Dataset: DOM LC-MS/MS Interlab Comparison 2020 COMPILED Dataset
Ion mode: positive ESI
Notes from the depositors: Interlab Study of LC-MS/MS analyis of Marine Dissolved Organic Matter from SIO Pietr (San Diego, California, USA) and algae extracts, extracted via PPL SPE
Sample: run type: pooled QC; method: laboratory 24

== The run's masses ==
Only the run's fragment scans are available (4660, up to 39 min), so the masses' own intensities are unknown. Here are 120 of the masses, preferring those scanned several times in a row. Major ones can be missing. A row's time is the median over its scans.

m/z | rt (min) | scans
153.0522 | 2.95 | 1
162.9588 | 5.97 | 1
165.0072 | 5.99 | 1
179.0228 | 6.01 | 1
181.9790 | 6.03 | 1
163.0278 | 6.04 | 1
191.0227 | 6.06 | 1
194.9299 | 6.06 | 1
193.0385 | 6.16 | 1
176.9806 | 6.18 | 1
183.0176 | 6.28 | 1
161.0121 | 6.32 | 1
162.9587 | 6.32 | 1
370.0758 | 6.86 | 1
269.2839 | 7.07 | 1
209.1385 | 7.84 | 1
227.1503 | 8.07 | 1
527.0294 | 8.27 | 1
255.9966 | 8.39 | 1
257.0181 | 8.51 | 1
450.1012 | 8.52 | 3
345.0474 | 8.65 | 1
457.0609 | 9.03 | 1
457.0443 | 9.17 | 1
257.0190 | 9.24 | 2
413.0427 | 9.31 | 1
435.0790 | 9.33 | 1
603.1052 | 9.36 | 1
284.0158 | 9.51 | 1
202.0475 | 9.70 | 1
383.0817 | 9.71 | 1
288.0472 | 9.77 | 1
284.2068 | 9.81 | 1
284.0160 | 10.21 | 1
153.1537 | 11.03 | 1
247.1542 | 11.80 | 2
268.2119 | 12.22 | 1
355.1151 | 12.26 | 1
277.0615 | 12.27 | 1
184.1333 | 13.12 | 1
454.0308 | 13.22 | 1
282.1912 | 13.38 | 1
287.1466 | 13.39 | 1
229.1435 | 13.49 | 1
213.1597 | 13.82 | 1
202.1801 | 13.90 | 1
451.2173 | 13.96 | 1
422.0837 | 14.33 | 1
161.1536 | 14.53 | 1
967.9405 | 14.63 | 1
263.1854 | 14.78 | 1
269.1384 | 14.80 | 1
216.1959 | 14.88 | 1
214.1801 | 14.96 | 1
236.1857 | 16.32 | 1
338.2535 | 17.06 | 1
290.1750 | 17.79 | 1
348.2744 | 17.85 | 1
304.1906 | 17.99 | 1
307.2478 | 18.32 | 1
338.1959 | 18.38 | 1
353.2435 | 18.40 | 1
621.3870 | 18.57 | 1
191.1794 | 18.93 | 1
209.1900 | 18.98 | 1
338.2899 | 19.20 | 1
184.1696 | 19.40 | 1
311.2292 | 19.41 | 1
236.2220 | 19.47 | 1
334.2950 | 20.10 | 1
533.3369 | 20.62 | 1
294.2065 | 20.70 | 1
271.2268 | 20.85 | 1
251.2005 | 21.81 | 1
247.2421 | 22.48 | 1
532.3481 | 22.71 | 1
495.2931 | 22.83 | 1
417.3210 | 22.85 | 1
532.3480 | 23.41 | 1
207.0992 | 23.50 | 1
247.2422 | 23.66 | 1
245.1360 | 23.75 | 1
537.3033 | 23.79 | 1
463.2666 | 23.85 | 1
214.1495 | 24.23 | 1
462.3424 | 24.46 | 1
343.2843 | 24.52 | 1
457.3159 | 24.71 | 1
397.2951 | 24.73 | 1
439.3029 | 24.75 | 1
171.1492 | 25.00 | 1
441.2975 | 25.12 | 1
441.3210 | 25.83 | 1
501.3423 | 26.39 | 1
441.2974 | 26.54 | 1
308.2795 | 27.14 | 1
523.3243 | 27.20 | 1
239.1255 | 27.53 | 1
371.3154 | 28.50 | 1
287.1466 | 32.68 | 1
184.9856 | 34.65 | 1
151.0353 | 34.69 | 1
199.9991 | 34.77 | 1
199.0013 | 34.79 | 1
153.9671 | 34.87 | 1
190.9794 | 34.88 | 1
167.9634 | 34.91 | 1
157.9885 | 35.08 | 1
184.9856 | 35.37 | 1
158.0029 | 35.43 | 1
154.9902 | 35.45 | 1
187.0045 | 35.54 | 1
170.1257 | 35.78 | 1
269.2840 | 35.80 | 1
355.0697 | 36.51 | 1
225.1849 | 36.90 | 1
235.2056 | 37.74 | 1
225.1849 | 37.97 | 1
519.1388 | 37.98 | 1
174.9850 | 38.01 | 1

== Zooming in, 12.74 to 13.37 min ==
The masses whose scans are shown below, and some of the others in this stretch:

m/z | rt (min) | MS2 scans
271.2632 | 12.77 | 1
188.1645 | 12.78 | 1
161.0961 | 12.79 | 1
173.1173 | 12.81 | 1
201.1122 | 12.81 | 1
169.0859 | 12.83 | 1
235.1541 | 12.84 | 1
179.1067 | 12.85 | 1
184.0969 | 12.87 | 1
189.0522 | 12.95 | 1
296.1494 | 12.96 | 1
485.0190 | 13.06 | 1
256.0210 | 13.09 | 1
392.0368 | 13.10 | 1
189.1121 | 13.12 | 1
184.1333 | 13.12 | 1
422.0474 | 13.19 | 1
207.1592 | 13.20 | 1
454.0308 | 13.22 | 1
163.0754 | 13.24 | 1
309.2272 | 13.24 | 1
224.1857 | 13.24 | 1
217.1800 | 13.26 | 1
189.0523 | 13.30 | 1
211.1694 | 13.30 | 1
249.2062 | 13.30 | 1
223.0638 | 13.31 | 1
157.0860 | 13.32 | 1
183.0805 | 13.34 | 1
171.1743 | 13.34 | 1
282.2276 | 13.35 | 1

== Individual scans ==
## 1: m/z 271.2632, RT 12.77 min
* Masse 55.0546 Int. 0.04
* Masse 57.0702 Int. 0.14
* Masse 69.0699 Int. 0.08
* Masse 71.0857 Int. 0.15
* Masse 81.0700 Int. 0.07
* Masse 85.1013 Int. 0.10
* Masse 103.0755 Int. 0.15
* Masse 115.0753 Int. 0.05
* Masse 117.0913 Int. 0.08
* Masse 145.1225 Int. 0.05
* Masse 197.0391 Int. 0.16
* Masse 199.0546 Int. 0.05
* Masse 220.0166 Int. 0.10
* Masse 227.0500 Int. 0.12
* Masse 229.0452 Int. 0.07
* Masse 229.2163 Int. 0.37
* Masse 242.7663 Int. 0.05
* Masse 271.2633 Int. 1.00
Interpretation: Assigned product ions: 229.2163 C14H29O2+, 103.0755 C5H11O2+, 71.0857 C5H11+. C17H35O2+; most likely C17H34O2 as [M+H]+. No structure assigned. Class: Fatty Acyls.

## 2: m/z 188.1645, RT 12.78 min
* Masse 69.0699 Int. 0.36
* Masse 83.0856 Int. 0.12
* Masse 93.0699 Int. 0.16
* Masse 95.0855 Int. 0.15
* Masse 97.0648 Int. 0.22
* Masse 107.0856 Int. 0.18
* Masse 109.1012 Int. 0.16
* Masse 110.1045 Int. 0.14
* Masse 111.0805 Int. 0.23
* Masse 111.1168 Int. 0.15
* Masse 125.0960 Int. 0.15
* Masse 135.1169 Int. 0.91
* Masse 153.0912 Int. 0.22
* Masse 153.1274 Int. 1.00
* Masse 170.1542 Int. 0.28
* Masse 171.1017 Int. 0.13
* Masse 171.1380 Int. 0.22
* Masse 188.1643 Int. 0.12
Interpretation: Assigned product ions: 153.1274 C10H17O+, 135.1169 C10H15+. Composition C10H22NO2+; not identified further.

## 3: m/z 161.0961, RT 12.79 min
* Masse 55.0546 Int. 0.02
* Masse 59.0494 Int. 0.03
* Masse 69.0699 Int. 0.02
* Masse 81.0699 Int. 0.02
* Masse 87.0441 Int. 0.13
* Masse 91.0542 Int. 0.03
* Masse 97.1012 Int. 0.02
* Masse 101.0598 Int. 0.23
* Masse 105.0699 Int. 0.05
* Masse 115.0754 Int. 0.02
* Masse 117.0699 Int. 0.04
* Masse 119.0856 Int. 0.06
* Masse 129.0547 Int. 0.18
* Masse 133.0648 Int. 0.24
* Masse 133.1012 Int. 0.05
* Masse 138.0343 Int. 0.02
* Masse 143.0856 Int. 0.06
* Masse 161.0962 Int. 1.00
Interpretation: Assigned product ions: 143.0856 C11H11+, 133.1012 C10H13+, 133.0648 C9H9O+, 119.0856 C9H11+, 117.0699 C9H9+, 105.0699 C8H9+. Composition C11H13O+; not identified further.

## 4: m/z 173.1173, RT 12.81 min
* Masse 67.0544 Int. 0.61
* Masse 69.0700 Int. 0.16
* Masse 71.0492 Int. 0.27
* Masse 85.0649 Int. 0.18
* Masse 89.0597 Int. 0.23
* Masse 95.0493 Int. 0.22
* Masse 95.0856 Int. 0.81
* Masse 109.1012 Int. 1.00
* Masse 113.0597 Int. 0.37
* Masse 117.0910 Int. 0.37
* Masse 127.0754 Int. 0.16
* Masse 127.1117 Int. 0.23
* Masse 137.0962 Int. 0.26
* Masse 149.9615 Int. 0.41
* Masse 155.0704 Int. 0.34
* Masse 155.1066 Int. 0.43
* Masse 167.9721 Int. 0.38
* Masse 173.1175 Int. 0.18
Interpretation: Fragments: 109.1012 C8H13+, 95.0856 C7H11+, 67.0544 C5H7+. Composition C9H17O3+; not identified further.

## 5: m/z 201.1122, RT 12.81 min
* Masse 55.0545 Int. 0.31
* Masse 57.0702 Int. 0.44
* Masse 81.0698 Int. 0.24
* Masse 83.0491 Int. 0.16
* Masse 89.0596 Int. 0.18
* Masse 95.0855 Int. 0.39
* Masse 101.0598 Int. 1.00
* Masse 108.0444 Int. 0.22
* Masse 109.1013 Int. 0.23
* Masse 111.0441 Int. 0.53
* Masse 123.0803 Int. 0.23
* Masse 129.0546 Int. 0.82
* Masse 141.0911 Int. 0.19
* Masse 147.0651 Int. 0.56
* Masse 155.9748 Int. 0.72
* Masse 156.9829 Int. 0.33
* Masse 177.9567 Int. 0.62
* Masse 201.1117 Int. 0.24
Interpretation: Fragment formulas: 147.0651 C6H11O4+, 129.0546 C6H9O3+, 111.0441 C6H7O2+, 101.0598 C5H9O2+, 95.0855 C7H11+, 57.0702 C4H9+. Composition C10H17O4+; not identified further.

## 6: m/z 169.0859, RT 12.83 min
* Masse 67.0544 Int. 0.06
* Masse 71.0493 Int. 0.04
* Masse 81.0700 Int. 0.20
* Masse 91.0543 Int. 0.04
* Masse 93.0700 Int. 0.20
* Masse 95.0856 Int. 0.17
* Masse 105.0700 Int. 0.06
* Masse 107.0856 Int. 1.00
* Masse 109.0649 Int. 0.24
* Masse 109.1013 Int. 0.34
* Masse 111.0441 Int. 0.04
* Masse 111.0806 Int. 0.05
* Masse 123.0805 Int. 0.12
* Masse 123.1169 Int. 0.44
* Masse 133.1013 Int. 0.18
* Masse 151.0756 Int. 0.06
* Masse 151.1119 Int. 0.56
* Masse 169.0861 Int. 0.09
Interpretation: Assigned product ions: 109.0649 C7H9O+, 107.0856 C8H11+. C9H13O3+; most likely C9H12O3 as [M+H]+. No structure assigned.

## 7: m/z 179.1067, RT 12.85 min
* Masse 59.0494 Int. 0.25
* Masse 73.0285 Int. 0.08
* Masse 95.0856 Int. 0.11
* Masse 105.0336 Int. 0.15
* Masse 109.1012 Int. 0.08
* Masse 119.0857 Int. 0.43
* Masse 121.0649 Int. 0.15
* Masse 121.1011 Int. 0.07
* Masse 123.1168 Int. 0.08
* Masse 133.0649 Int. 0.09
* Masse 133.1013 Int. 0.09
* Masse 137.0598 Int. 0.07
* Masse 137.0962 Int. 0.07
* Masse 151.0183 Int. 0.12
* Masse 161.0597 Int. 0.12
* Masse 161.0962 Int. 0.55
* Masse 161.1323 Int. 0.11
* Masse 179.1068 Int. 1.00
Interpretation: Fragments: 161.0962 C11H13O+, 119.0857 C9H11+. Composition C11H15O2+; not identified further.

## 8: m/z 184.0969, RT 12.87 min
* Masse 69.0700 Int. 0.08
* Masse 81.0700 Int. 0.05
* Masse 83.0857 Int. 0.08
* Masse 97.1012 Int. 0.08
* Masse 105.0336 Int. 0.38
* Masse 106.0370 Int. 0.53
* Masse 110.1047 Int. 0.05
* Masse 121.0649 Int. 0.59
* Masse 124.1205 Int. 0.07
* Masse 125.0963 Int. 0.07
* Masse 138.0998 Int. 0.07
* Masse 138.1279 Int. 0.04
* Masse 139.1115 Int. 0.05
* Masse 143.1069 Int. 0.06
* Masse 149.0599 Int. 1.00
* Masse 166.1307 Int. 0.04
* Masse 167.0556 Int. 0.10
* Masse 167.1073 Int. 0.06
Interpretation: Fragments: 149.0599 C9H9O2+, 121.0649 C8H9O+, 105.0336 C7H5O+. C9H14NO3+; most likely C9H10O3 as [M+NH4]+. No structure assigned.

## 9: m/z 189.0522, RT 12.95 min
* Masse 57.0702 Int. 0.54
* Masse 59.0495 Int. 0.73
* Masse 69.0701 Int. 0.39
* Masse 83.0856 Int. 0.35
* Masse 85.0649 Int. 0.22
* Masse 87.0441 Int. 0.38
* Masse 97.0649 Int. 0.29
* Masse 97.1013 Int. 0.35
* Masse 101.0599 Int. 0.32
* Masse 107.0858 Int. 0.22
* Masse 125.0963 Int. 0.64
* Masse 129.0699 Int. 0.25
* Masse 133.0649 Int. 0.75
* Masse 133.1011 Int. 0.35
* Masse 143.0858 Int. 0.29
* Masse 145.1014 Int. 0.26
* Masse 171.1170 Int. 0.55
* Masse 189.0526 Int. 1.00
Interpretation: Comes out with scan 8, and the two masses fit one molecule, C9H10O3, as [M+NH4]+ there and [M+Na]+ here. That would make the ion C9H10NaO3+.

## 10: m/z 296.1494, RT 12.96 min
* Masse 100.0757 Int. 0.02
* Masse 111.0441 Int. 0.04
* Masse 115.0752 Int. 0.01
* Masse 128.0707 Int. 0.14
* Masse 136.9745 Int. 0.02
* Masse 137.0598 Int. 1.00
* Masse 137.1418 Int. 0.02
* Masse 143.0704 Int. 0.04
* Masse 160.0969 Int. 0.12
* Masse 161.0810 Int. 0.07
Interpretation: Fragments: 161.0810 C7H13O4+, 160.0969 C7H14NO3+, 137.0598 C8H9O2+, 128.0707 C6H10NO2+. Composition C15H22NO5+; not identified further. Class: Phenols.

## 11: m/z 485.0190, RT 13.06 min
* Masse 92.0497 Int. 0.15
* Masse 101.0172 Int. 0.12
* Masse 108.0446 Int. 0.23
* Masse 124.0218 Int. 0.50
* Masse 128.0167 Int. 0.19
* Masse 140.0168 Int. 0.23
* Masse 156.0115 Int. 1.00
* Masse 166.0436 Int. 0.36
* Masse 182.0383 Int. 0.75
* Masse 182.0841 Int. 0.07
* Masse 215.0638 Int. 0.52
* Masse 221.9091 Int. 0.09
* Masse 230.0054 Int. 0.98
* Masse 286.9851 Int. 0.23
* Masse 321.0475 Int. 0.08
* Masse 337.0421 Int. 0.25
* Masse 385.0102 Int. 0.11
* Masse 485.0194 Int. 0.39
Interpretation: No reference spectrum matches. No confident formula. Low-mass fragments fit 108.0446 C6H6NO+, 92.0497 C6H6N+.

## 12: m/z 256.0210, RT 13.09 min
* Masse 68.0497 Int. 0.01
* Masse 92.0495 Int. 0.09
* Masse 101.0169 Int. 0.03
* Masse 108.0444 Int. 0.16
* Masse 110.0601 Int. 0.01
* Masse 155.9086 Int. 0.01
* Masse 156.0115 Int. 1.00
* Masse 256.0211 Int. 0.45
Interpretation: Fragments: 156.0115 C6H6NO2S+, 108.0444 C6H6NO+. Tentatively Sulfathiazole, Nc1ccc(S(=O)(=O)Nc2nccs2)cc1 (C9H9N3O2S2, [M+H]+). Class: Benzene and substituted derivatives.
Ranked candidates for C9H9N3O2S2 [M+H]+: Sulfathiazole, Nc1ccc(S(=O)(=O)Nc2nccs2)cc1: 0.68; other: 0.32

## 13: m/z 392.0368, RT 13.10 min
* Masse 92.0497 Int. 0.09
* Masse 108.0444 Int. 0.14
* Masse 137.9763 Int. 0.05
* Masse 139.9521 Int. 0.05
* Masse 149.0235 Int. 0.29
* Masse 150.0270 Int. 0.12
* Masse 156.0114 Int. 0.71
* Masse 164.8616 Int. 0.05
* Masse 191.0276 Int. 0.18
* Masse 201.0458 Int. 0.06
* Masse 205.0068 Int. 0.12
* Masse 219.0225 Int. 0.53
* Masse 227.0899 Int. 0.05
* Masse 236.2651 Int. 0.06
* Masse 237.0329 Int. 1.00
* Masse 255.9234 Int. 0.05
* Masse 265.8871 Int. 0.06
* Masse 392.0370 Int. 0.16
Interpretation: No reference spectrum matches. Candidate ion formulas, none certain: C16H14N3O5S2+ 0.87. If right, neutral C16H13N3O5S2, [M+H]+. Low-mass fragments fit 108.0444 C6H6NO+, 92.0497 C6H6N+.

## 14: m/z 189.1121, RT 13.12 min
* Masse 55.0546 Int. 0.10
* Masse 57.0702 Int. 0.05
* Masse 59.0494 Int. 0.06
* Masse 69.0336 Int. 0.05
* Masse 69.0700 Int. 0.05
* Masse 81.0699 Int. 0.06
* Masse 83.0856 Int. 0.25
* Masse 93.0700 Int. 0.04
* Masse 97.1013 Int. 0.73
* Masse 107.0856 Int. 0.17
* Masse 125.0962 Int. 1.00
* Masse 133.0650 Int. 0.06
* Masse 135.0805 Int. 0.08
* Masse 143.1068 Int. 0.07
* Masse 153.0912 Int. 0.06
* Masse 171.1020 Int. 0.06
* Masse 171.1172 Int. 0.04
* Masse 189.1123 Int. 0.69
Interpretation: Assigned ions: 135.0805 C9H11O+, 125.0962 C8H13O+, 107.0856 C8H11+, 97.1013 C7H13+, 83.0856 C6H11+, 55.0546 C4H7+. C9H17O4+; most likely C9H16O4 as [M+H]+. No structure assigned.
Ranked candidates for C9H16O4 [M+H]+: Azelaic acid, O=C(O)CCCCCCCC(=O)O: 0.25; 3-ethylheptanedioic acid, CCC(CCCC(=O)O)CC(=O)O: 0.03; 3,4-dimethylheptanedioic acid, CC(CCC(=O)O)C(C)CC(=O)O: 0.03; other: 0.69

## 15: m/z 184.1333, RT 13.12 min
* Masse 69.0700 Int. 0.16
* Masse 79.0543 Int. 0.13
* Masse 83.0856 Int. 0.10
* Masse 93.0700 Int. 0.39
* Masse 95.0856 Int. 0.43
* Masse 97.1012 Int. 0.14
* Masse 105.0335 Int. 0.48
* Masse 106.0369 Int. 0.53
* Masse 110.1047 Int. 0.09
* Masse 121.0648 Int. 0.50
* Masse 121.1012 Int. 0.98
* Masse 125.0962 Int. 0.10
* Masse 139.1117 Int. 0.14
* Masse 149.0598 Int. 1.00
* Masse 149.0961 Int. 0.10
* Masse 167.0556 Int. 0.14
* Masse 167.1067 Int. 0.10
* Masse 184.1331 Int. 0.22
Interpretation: Assigned ions: 121.1012 C9H13+, 121.0648 C8H9O+. Composition C10H18NO2+; not identified further.

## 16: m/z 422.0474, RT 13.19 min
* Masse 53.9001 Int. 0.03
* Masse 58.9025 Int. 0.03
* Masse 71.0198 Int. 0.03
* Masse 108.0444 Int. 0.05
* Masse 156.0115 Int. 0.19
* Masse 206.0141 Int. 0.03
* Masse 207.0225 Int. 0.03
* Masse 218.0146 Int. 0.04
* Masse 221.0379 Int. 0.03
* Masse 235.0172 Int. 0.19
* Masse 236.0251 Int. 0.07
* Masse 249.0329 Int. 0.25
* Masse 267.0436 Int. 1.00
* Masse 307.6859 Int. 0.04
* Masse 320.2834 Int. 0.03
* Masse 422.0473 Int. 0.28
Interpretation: Peaks explained: 267.0436 C11H11N2O4S+, 249.0329 C11H9N2O3S+, 235.0172 C10H7N2O3S+. Ion formula probably C17H16N3O6S2+.

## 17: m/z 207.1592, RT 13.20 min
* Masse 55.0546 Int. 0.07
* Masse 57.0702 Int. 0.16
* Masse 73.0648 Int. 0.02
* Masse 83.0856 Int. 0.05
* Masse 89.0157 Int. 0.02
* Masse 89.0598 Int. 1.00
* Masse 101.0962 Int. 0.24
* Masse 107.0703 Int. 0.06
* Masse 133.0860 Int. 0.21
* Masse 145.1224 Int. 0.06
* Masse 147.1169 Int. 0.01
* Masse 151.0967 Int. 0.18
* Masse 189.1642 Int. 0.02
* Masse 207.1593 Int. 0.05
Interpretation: Fragment formulas: 133.0860 C6H13O3+, 101.0962 C6H13O+, 89.0598 C4H9O2+. Composition C10H23O4+; not identified further. Class: Organooxygen compounds.

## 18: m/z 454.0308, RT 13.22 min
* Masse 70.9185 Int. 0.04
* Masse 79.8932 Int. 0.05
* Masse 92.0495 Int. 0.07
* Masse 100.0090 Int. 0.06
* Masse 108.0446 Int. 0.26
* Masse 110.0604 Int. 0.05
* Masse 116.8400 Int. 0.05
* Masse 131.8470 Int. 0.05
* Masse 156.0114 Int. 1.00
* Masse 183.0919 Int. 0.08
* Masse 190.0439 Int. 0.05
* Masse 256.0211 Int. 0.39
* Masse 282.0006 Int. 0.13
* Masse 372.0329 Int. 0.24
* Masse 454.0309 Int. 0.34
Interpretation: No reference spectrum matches. No confident formula. Low-mass fragments fit 110.0604 C6H8NO+, 108.0446 C6H6NO+, 92.0495 C6H6N+.

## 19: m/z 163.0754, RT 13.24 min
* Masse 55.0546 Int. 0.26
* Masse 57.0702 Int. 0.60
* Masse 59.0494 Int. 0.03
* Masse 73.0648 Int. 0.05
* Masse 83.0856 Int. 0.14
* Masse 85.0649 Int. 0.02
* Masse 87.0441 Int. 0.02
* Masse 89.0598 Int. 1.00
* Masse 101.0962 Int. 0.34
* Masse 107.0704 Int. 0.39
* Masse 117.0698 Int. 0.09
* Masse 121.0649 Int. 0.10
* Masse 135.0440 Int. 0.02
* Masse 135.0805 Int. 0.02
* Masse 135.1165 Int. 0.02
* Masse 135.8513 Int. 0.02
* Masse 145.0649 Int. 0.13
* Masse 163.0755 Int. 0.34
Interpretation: Composition C10H11O2+; not identified further.

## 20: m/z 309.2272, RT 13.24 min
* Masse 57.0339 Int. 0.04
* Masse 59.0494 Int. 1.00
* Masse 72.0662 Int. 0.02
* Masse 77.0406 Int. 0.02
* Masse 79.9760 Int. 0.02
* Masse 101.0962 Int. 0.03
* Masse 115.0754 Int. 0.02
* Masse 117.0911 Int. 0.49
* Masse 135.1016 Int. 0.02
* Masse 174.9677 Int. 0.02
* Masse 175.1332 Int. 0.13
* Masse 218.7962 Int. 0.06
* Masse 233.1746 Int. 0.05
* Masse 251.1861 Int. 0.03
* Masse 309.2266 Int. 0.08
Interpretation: Fragments: 233.1746 C12H25O4+, 175.1332 C9H19O3+, 117.0911 C6H13O2+, 59.0494 C3H7O+, 57.0339 C3H5O+. C15H33O6+; most likely C15H32O6 as [M+H]+. No structure assigned.
Ranked candidates for C15H32O6 [M+H]+: PPG (5), CC(O)COC(C)COC(C)COC(C)COC(C)CO: 0.28; CC(O)COCC(C)OC(C)COCC(C)OC(C)CO: 0.08; CC(O)COC(C)COCC(C)OCC(C)OCC(C)O: 0.04; OCCCOCCCOCCCOCCCOCCCO: 0.03; other: 0.57

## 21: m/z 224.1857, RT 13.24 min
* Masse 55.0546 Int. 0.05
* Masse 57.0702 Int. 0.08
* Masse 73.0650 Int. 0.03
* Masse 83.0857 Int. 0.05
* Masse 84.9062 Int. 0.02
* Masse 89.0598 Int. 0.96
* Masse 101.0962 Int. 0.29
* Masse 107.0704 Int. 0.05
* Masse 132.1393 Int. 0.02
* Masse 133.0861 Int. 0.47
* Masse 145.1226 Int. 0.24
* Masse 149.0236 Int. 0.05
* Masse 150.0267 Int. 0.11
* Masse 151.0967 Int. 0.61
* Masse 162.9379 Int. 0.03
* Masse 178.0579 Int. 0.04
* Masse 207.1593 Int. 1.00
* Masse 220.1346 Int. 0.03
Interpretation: Assigned ions: 207.1593 C10H23O4+, 151.0967 C6H15O4+, 145.1226 C8H17O2+, 101.0962 C6H13O+, 89.0598 C4H9O2+, 57.0702 C4H9+. Triethylene glycol monobutyl ether, CCCCOCCOCCOCCO; C10H22O4, [M+NH4]+. No standard was run. Class: Organooxygen compounds.
Ranked candidates for C10H22O4 [M+NH4]+: Triethylene glycol monobutyl ether, CCCCOCCOCCOCCO: 0.98; other: 0.02

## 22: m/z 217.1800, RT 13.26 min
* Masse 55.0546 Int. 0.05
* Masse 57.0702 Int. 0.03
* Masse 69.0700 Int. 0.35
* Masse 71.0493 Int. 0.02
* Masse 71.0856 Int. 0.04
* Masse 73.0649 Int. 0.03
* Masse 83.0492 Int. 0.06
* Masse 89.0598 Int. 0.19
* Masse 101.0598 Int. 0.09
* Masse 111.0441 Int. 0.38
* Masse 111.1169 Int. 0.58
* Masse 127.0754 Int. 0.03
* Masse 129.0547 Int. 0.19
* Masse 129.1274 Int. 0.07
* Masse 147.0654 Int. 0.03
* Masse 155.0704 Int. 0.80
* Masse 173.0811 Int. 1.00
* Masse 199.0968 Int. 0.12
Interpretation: Fragments: 111.1169 C8H15+, 101.0598 C5H9O2+, 69.0700 C5H9+. C12H25O3+; most likely C12H24O3 as [M+H]+. No structure assigned.

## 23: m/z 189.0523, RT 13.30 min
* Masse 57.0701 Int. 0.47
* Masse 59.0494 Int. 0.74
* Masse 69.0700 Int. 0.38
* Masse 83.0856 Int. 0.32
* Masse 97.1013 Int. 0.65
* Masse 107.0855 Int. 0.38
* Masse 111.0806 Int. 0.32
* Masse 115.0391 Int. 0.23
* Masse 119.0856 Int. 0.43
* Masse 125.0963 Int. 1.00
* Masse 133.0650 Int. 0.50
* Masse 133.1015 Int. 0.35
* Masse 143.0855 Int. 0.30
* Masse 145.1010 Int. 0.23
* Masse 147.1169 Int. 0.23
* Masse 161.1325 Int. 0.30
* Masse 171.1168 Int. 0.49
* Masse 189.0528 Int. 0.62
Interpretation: Ion formula probably C6H14KO4+. Another ion of the same compound would help confirm this.

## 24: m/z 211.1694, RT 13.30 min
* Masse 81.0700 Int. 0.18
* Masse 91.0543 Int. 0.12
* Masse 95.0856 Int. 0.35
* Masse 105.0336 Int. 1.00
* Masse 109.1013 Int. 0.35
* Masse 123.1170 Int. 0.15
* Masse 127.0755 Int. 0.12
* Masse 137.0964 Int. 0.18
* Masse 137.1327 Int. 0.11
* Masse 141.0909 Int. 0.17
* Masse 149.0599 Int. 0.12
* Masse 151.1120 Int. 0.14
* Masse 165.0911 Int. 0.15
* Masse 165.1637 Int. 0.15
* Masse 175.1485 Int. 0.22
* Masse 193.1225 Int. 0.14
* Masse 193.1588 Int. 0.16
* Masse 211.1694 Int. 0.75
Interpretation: Assigned ions: 175.1485 C13H19+, 141.0909 C8H13O2+, 137.0964 C9H13O+, 109.1013 C8H13+, 95.0856 C7H11+, 81.0700 C6H9+. C13H23O2+; most likely C13H22O2 as [M+H]+. No structure assigned.

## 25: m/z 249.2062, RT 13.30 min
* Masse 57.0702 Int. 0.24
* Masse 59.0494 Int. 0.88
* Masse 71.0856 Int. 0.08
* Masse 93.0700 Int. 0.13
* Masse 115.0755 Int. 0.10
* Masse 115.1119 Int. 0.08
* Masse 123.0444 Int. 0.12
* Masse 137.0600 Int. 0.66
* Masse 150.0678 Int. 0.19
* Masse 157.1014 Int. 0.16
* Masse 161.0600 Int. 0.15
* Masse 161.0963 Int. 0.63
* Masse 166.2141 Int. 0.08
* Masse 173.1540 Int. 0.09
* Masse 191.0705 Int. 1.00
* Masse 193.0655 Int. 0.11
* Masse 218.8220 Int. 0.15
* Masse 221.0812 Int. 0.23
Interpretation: Composition C13H29O4+; not identified further. This scan alone may not settle the call.

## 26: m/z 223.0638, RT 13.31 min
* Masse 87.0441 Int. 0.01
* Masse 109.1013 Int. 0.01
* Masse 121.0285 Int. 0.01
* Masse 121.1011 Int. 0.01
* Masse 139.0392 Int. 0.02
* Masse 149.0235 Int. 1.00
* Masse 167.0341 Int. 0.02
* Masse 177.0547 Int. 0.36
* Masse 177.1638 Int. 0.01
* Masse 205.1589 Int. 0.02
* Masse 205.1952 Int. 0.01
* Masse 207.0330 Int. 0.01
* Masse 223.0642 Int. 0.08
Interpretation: Likely calcium adduct ion: CaC10H15O3+.

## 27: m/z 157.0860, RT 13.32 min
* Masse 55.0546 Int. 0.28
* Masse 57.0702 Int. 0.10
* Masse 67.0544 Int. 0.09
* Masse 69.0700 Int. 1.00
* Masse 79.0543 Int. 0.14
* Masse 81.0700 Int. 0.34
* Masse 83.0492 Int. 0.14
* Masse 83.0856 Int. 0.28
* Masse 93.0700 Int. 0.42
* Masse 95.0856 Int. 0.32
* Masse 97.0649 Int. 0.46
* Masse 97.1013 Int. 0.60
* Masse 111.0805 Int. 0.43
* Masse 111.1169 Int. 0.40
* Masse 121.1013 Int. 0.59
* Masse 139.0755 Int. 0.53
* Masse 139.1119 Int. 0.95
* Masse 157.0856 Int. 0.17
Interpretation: Assigned ions: 139.0755 C8H11O2+, 111.0805 C7H11O+, 97.0649 C6H9O+, 69.0700 C5H9+. C8H13O3+; most likely C8H12O3 as [M+H]+. No structure assigned.

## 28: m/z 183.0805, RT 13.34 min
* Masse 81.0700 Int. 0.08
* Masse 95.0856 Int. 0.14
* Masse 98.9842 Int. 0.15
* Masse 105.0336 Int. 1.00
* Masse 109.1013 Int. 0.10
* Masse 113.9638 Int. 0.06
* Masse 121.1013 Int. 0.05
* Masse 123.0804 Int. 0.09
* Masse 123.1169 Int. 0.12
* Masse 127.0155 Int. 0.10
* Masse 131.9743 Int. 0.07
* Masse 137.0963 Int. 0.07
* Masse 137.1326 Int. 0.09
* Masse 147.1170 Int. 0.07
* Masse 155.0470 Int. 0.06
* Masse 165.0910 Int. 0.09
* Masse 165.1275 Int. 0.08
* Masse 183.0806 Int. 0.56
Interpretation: Tentatively Benzophenone, O=C(c1ccccc1)c1ccccc1 or a related isomer (C13H10O, [M+H]+).
Ranked candidates for C13H10O [M+H]+: Benzophenone, O=C(c1ccccc1)c1ccccc1: 0.36; other: 0.64

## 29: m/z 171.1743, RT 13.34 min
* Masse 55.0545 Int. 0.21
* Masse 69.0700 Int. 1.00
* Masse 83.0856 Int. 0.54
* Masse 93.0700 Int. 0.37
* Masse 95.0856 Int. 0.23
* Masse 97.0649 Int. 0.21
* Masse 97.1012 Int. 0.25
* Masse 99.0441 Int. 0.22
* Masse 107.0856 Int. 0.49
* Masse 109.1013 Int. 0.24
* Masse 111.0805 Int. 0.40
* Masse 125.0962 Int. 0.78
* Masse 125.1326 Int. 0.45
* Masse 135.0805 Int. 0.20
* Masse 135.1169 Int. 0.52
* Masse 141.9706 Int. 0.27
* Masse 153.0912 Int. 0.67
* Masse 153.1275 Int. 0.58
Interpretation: Fragment formulas: 125.1326 C9H17+, 83.0856 C6H11+, 69.0700 C5H9+. C11H23O+; most likely C11H22O as [M+H]+. No structure assigned. Much of the strong signal is not assigned to this ion.

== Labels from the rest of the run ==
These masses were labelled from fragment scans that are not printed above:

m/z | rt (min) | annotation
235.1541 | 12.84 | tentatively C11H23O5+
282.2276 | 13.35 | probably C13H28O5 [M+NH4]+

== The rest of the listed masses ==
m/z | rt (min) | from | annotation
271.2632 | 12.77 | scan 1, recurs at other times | probably C17H34O2 [M+H]+ (perhaps background, or a peak's tail)
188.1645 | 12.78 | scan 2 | C10H22NO2+
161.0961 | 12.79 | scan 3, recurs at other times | C11H13O+ (perhaps background, or a peak's tail)
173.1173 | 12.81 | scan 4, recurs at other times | C9H17O3+ (perhaps background, or a peak's tail)
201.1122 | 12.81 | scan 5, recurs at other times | C10H17O4+ (perhaps background, or a peak's tail)
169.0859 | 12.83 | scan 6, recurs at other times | probably C9H12O3 [M+H]+ (perhaps background, or a peak's tail)
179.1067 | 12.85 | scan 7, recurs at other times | C11H15O2+ (perhaps background, or a peak's tail)
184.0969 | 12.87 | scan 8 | probably C9H10O3 [M+NH4]+
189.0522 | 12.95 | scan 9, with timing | probably [M+Na]+ of the molecule that gives 184.0969 (C9H10O3)
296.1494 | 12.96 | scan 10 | C15H22NO5+
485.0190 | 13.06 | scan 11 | unknown
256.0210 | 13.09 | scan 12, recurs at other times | tentatively Sulfathiazole, C9H9N3O2S2 [M+H]+, often an added standard (perhaps background, or a peak's tail)
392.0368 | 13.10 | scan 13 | unknown
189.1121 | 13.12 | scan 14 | probably C9H16O4 [M+H]+
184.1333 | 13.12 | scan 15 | C10H18NO2+
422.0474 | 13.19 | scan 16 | tentatively C17H16N3O6S2+
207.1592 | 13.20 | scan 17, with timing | probably [M+H]+ of the molecule that gives 224.1857 (Triethylene glycol monobutyl ether), usually a lab contaminant
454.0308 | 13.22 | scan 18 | unknown
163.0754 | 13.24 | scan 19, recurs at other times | probably C10H11O2+ (perhaps background, or a peak's tail)
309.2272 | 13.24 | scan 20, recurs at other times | probably C15H32O6 [M+H]+ (perhaps background, or a peak's tail)
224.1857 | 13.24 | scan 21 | Triethylene glycol monobutyl ether, C10H22O4 [M+NH4]+, usually a lab contaminant
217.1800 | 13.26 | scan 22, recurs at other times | probably C12H24O3 [M+H]+ (perhaps background, or a peak's tail)
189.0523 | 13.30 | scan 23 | tentatively C6H14KO4+
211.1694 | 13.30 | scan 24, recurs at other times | probably C13H22O2 [M+H]+ (perhaps background, or a peak's tail)
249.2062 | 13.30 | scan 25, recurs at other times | probably C13H29O4+ (perhaps background, or a peak's tail)
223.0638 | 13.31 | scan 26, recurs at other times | probably a calcium adduct ion (perhaps background, or a peak's tail)
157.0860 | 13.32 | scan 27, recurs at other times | probably C8H12O3 [M+H]+ (perhaps background, or a peak's tail)
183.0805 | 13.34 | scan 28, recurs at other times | tentatively Benzophenone or an isomer, C13H10O [M+H]+, usually a lab contaminant (perhaps background, or a peak's tail)
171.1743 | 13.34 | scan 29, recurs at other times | probably C11H22O [M+H]+ (the spectrum may be mixed) (perhaps background, or a peak's tail)

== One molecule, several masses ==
- At 12.87 min, 2 masses probably come from one molecule, C9H10O3: 184.0969 [M+NH4]+ and 189.0522 [M+Na]+.
- At 13.24 min, 2 masses probably come from one molecule, Triethylene glycol monobutyl ether (C10H22O4), usually a lab contaminant: 224.1857 [M+NH4]+ and 207.1592 [M+H]+.